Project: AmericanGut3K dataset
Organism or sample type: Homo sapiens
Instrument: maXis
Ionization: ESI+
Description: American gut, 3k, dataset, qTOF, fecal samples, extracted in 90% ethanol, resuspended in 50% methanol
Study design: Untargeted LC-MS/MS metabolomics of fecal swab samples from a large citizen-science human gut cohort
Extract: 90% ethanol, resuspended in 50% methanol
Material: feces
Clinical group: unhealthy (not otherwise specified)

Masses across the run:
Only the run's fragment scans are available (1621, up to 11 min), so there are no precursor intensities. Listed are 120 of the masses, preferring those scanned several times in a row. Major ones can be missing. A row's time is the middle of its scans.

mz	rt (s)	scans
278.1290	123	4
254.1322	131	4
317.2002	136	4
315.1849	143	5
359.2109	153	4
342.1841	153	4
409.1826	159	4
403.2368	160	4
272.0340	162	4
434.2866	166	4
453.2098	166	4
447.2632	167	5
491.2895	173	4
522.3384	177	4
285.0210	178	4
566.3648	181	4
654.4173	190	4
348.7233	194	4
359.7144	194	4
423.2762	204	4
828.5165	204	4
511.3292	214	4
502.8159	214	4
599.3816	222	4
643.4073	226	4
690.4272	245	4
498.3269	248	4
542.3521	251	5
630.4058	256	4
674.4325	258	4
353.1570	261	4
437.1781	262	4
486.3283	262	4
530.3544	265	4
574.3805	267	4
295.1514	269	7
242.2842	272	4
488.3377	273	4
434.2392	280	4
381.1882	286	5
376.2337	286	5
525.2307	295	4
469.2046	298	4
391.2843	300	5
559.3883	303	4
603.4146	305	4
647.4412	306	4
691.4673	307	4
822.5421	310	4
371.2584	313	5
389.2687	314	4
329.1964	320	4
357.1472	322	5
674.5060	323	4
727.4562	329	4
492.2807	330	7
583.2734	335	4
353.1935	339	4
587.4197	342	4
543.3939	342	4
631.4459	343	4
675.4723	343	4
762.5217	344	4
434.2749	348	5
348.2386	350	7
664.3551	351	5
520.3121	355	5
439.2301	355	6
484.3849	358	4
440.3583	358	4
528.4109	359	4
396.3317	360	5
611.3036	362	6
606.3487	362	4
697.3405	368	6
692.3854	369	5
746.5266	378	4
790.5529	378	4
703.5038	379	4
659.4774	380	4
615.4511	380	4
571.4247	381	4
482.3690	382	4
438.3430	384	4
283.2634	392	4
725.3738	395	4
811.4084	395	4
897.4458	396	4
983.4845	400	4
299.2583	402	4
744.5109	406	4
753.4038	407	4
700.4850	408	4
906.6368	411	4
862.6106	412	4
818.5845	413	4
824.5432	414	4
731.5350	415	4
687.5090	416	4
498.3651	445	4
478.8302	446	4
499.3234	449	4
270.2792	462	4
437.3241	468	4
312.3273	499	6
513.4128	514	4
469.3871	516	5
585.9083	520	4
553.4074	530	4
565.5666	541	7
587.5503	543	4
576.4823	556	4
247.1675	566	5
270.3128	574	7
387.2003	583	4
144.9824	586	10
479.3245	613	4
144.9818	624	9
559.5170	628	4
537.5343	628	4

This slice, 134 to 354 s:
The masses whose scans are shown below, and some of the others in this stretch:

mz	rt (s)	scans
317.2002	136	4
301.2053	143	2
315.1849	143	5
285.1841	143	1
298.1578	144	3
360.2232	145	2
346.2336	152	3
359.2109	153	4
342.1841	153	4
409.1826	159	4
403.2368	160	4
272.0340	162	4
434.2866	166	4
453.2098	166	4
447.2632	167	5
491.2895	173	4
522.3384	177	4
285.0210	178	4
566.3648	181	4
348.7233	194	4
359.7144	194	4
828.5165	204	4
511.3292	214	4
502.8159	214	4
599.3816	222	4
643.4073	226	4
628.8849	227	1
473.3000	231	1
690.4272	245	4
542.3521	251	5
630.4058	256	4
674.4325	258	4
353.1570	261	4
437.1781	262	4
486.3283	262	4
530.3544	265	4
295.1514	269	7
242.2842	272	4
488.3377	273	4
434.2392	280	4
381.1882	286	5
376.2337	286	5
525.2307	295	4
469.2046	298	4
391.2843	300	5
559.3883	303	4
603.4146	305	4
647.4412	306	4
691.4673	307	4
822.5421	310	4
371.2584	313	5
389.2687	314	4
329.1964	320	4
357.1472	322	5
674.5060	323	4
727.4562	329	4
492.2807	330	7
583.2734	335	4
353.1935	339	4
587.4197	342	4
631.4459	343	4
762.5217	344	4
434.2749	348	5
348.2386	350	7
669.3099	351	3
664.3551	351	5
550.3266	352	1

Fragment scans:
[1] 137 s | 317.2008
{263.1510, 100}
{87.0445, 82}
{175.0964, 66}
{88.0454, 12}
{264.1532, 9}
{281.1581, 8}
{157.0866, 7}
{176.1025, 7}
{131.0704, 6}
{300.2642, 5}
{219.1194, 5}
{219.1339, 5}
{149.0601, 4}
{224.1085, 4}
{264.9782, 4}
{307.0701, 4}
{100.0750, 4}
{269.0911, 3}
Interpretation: Fragments with one fitting formula: 87.0445 C4H7O2+.

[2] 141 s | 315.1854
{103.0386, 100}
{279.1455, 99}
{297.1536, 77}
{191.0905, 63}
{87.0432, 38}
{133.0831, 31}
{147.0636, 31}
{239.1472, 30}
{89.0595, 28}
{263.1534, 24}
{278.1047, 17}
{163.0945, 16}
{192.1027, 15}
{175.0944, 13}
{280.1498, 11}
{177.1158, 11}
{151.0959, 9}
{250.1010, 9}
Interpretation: Fragments with one fitting formula: 103.0386 C4H7O3+, 89.0595 C4H9O2+, 87.0432 C4H7O2+. Commonly read as 89.0595 (polyethylene glycol unit), though other structures fit.

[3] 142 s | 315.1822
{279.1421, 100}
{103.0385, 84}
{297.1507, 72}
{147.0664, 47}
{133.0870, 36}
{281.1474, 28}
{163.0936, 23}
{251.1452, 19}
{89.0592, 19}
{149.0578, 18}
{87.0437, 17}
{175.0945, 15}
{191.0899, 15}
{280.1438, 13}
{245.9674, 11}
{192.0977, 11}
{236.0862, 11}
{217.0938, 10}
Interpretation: Fragments with one fitting formula: 103.0385 C4H7O3+, 89.0592 C4H9O2+, 87.0437 C4H7O2+. Commonly read as 89.0592 (polyethylene glycol unit), though other structures fit.

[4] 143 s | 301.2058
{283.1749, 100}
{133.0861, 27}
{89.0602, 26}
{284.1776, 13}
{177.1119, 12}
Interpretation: Fragments with one fitting formula: 89.0602 C4H9O2+. Commonly read as 89.0602 (polyethylene glycol unit), though other structures fit.

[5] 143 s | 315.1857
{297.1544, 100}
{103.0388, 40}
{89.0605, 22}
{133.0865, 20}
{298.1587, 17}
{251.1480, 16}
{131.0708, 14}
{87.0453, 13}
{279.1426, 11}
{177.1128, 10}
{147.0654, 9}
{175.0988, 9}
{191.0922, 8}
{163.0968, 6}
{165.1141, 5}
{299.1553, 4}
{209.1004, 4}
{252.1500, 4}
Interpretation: Reads as magnesium adduct ion (MgC15H31O3S+).

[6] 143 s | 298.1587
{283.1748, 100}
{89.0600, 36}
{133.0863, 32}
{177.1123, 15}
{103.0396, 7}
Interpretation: Fragments with one fitting formula: 89.0600 C4H9O2+. Commonly read as 89.0600 (polyethylene glycol unit), though other structures fit.

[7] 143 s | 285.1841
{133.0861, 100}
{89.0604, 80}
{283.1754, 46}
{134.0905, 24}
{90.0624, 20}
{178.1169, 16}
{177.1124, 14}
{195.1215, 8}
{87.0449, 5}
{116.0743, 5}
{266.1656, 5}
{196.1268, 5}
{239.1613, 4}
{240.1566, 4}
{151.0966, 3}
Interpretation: Fragments with one fitting formula: 89.0604 C4H9O2+. Commonly read as 89.0604 (polyethylene glycol unit), though other structures fit.

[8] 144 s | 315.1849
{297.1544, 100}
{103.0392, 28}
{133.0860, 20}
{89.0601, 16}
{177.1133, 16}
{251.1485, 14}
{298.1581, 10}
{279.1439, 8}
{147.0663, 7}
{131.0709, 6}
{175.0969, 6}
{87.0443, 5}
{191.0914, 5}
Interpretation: Reads as magnesium adduct ion (MgC15H31O3S+).

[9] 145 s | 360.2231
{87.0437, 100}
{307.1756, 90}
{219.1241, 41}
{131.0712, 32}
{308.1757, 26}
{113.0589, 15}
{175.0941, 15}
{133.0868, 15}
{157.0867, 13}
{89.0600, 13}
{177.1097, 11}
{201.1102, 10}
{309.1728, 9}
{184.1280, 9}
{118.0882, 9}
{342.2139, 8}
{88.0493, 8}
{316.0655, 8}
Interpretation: Fragments with one fitting formula: 89.0600 C4H9O2+, 87.0437 C4H7O2+.

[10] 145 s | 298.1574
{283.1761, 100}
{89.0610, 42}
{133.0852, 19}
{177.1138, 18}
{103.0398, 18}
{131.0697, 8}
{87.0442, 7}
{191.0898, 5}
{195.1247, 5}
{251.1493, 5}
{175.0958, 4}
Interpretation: Fragments with one fitting formula: 87.0442 C4H7O2+.

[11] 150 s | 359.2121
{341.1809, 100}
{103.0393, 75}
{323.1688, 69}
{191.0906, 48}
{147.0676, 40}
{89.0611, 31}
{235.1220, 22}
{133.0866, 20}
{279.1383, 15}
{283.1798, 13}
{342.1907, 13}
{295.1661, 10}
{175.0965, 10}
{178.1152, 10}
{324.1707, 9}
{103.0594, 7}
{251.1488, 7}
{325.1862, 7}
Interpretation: Reads as magnesium adduct ion (MgC17H35O4S+). This scan alone may not settle the call.

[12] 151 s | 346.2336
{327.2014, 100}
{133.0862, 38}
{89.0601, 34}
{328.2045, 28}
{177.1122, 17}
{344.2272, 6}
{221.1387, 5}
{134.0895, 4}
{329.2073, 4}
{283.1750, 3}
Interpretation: Fragments with one fitting formula: 89.0601 C4H9O2+. Commonly read as 89.0601 (polyethylene glycol unit), though other structures fit.

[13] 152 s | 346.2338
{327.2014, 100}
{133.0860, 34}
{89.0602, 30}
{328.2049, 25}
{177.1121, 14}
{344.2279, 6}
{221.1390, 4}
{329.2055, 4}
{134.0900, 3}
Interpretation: Fragments with one fitting formula: 89.0602 C4H9O2+. Commonly read as 89.0602 (polyethylene glycol unit), though other structures fit.

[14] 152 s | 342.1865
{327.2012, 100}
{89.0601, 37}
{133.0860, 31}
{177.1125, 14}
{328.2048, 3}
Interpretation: Reads as magnesium adduct ion (MgC18H28N3S+).

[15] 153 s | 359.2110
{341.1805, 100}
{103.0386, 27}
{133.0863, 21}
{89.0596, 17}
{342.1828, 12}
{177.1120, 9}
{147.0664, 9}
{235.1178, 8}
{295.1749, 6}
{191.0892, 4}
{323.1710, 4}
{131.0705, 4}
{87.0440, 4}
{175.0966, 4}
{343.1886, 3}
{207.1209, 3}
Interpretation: Reads as magnesium adduct ion (MgC17H35O4S+).

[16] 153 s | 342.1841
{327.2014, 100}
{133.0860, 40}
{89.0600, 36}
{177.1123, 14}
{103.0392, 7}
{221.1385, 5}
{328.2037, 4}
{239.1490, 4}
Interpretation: Reads as magnesium adduct ion (MgC18H28N3S+).

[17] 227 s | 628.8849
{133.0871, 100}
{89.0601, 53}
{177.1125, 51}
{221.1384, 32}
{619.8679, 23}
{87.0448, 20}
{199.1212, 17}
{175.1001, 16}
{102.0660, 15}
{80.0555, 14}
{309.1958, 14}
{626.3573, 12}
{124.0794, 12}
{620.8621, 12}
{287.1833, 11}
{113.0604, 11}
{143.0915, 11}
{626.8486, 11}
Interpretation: Fragments with one fitting formula: 143.0915 C5H11N4O+, 113.0604 C6H9O2+, 89.0601 C4H9O2+, 87.0448 C4H7O2+. Commonly read as 89.0601 (polyethylene glycol unit), though other structures fit.

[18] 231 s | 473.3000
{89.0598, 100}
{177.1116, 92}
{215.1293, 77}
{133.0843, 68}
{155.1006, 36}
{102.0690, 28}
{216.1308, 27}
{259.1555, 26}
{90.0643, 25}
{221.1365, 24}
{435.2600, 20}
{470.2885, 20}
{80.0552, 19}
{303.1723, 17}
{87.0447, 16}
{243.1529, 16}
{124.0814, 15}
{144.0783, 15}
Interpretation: Fragments with one fitting formula: 89.0598 C4H9O2+, 87.0447 C4H7O2+. Commonly read as 89.0598 (polyethylene glycol unit), though other structures fit.

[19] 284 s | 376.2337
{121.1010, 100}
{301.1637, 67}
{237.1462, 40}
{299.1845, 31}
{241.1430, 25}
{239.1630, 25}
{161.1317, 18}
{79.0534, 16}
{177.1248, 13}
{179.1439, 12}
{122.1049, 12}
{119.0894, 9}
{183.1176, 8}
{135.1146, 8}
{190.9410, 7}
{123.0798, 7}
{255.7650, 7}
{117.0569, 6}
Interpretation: Ion C18H34NO7+, likely [M+NH4]+ of C18H30O7; structure open. This scan alone may not settle the call.
Fragment ions:
79.0534 C6H7+
121.1010 C9H13+
123.0798 C8H11O+
161.1317 C12H17+
183.1176 C14H15+
239.1630 C14H23O3+
241.1430 C13H21O4+
299.1845 C16H27O5+ (loss of C2H7NO2)
301.1637 C15H25O6+ (loss of C3H9NO)

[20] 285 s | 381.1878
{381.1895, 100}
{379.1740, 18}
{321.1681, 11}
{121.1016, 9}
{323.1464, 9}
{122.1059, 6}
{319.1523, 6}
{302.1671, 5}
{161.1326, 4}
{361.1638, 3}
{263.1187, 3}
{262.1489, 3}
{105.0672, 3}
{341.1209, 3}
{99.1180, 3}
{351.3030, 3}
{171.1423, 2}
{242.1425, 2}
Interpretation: Comes out with scan 19, and together they fit one molecule, C18H30O7, as [M+NH4]+ there and [M+Na]+ here. So this ion is probably C18H30NaO7+.

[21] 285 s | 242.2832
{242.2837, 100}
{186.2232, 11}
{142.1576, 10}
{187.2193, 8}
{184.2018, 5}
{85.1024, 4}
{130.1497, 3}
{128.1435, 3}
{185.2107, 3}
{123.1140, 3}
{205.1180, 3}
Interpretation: Composition C16H36N+; not identified further. This scan alone may not settle the call.

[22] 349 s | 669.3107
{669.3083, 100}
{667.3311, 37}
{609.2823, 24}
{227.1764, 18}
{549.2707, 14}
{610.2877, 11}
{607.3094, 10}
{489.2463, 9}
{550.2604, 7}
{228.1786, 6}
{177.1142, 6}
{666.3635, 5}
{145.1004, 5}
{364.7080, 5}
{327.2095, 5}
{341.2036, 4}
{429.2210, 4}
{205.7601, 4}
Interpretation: Best ion formula, uncertain: C31H50NaO14+. This scan alone may not settle the call.

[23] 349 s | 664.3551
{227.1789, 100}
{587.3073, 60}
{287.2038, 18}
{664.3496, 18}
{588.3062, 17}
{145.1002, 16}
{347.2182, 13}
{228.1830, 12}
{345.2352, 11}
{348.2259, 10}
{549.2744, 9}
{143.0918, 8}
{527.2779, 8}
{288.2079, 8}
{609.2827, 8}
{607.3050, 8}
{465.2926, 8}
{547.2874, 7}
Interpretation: Best ion formula, uncertain: C31H54NO14+. This ion alone may not settle the call.
Fragment ions:
145.1002 C11H13+
227.1789 C17H23+
547.2874 C30H43O9+
587.3073 C29H47O12+ (loss of C2H7NO2)
664.3496 precursor

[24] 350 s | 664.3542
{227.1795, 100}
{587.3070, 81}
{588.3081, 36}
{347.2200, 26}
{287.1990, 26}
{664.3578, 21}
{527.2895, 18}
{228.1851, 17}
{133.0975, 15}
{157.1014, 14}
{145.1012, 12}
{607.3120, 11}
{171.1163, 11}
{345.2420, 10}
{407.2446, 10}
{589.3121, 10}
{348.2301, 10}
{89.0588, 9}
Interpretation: Best ion formula, uncertain: C31H54NO14+. This ion alone may not settle the call.
Fragment ions:
89.0588 C4H9O2+
145.1012 C11H13+
157.1014 C12H13+
171.1163 C13H15+
227.1795 C17H23+
287.1990 C19H27O2+
345.2420 C22H33O3+
347.2200 C21H31O4+
348.2301 C24H30NO+
407.2446 C23H35O6+
587.3070 C29H47O12+ (loss of C2H7NO2)
664.3578 precursor

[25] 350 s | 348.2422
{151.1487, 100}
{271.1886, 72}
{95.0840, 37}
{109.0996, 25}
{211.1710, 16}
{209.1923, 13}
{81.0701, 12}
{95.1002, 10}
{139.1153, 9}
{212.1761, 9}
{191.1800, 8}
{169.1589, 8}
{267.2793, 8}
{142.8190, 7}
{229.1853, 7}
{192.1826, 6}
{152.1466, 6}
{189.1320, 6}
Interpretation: Fragments with one fitting formula: 169.1589 C11H21O+, 151.1487 C11H19+, 81.0701 C6H9+.

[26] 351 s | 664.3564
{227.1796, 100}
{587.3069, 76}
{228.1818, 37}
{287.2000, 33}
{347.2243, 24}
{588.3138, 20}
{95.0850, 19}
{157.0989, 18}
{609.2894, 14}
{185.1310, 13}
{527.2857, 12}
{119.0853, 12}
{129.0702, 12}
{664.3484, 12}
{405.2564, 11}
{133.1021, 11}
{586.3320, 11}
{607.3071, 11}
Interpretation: Best ion formula, uncertain: C31H54NO14+. This ion alone may not settle the call.
Fragment ions:
95.0850 C7H11+
119.0853 C9H11+
129.0702 C10H9+
185.1310 C14H17+
227.1796 C17H23+
287.2000 C19H27O2+
347.2243 C24H29NO+•
527.2857 C27H43O10+
586.3320 C30H50O11+•
587.3069 C29H47O12+ (loss of C2H7NO2)
588.3138 C29H48O12+•
664.3484 precursor

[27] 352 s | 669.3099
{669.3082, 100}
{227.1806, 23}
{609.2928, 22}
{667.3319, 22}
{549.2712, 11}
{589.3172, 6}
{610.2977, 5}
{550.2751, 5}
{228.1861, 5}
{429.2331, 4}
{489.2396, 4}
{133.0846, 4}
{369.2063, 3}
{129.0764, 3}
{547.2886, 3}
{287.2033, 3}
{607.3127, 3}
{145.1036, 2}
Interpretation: Best ion formula, uncertain: C31H50NaO14+. This scan alone may not settle the call.

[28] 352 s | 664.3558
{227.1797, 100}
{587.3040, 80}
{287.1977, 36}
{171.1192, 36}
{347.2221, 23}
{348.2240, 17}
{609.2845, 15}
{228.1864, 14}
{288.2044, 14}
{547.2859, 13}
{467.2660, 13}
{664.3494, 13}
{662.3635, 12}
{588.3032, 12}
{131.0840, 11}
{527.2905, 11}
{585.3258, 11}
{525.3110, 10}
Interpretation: Best ion formula, uncertain: C31H54NO14+. This ion alone may not settle the call.
Fragment ions:
227.1797 C17H23+
228.1864 C17H24+•
347.2221 C21H31O4+
547.2859 C30H43O9+
585.3258 C30H49O11+ (loss of CH5NO3)
587.3040 C29H47O12+ (loss of C2H7NO2)
588.3032 C28H46NO12+ (loss of C3H8O2)
664.3494 precursor

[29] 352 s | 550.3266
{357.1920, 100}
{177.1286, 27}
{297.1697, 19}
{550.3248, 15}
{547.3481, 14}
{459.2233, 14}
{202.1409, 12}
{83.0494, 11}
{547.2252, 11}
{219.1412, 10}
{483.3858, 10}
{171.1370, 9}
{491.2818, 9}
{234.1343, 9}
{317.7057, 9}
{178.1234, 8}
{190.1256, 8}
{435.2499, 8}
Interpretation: Fragments with one fitting formula: 83.0494 C5H7O+.

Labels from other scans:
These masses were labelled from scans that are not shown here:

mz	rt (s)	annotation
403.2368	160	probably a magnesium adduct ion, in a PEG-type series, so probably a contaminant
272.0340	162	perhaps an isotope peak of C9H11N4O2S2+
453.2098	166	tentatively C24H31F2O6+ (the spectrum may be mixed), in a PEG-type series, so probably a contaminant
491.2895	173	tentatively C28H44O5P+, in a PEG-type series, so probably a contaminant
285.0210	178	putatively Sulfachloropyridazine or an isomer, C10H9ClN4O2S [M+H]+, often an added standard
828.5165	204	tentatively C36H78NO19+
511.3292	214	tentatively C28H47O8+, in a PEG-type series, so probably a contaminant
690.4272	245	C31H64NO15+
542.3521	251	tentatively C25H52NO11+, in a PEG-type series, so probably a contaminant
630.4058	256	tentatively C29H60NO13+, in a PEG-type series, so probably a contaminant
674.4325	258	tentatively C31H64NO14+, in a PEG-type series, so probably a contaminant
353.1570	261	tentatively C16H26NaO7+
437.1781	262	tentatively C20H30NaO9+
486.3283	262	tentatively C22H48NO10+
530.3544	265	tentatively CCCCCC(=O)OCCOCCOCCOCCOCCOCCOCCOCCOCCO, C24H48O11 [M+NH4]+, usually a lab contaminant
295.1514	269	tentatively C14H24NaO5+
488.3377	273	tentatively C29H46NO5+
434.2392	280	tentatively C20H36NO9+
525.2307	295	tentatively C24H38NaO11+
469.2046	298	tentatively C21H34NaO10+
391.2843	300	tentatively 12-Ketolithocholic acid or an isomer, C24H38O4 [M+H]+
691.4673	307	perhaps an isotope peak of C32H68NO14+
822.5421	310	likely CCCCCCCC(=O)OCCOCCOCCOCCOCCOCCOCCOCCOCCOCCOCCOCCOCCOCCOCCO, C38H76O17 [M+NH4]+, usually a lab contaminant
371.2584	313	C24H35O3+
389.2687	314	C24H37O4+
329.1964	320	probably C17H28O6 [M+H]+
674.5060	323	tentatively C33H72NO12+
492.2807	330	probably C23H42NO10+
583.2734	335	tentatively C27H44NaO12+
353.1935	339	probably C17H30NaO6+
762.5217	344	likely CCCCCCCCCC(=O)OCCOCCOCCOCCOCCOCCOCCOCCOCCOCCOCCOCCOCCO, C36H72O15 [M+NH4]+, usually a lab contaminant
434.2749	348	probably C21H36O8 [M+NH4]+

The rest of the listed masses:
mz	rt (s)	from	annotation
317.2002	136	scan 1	no label
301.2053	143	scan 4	no label
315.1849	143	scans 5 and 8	probably a magnesium adduct ion, in a PEG-type series, so probably a contaminant
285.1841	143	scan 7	no label
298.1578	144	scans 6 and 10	no label
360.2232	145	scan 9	no label
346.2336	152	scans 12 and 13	no label
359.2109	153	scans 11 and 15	probably a magnesium adduct ion, in a PEG-type series, so probably a contaminant
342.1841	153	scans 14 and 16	probably a magnesium adduct ion
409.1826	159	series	likely a PEG-type polymer or detergent, one of a series 44.026 Da apart in neutral mass
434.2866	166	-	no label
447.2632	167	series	likely a PEG-type polymer or detergent, one of a series 44.026 Da apart in neutral mass
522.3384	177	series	likely a PEG-type polymer or detergent, one of a series 44.026 Da apart in neutral mass
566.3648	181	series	likely a PEG-type polymer or detergent, one of a series 44.026 Da apart in neutral mass
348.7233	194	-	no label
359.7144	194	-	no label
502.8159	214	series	likely a PEG-type polymer or detergent, one of a series 44.026 Da apart in neutral mass
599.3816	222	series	likely a PEG-type polymer or detergent, one of a series 44.026 Da apart in neutral mass
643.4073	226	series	likely a PEG-type polymer or detergent, one of a series 44.026 Da apart in neutral mass
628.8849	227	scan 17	no label
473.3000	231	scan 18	no label
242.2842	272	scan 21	probably C16H36N+
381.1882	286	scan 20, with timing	probably [M+Na]+ of the molecule that gives 376.2337 (C18H30O7)
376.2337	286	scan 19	probably C18H30O7 [M+NH4]+
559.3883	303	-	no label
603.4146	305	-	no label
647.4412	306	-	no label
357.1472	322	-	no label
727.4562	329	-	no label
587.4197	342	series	likely a PEG-type polymer or detergent, one of a series 44.026 Da apart in neutral mass
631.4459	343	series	likely a PEG-type polymer or detergent, one of a series 44.026 Da apart in neutral mass
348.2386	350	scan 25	no label
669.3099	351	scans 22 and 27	tentatively C31H50NaO14+
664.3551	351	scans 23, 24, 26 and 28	tentatively C31H54NO14+
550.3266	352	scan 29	no label

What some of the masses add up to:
- At 286 s, 2 masses probably come from one molecule, C18H30O7: 376.2337 [M+NH4]+ and 381.1882 [M+Na]+.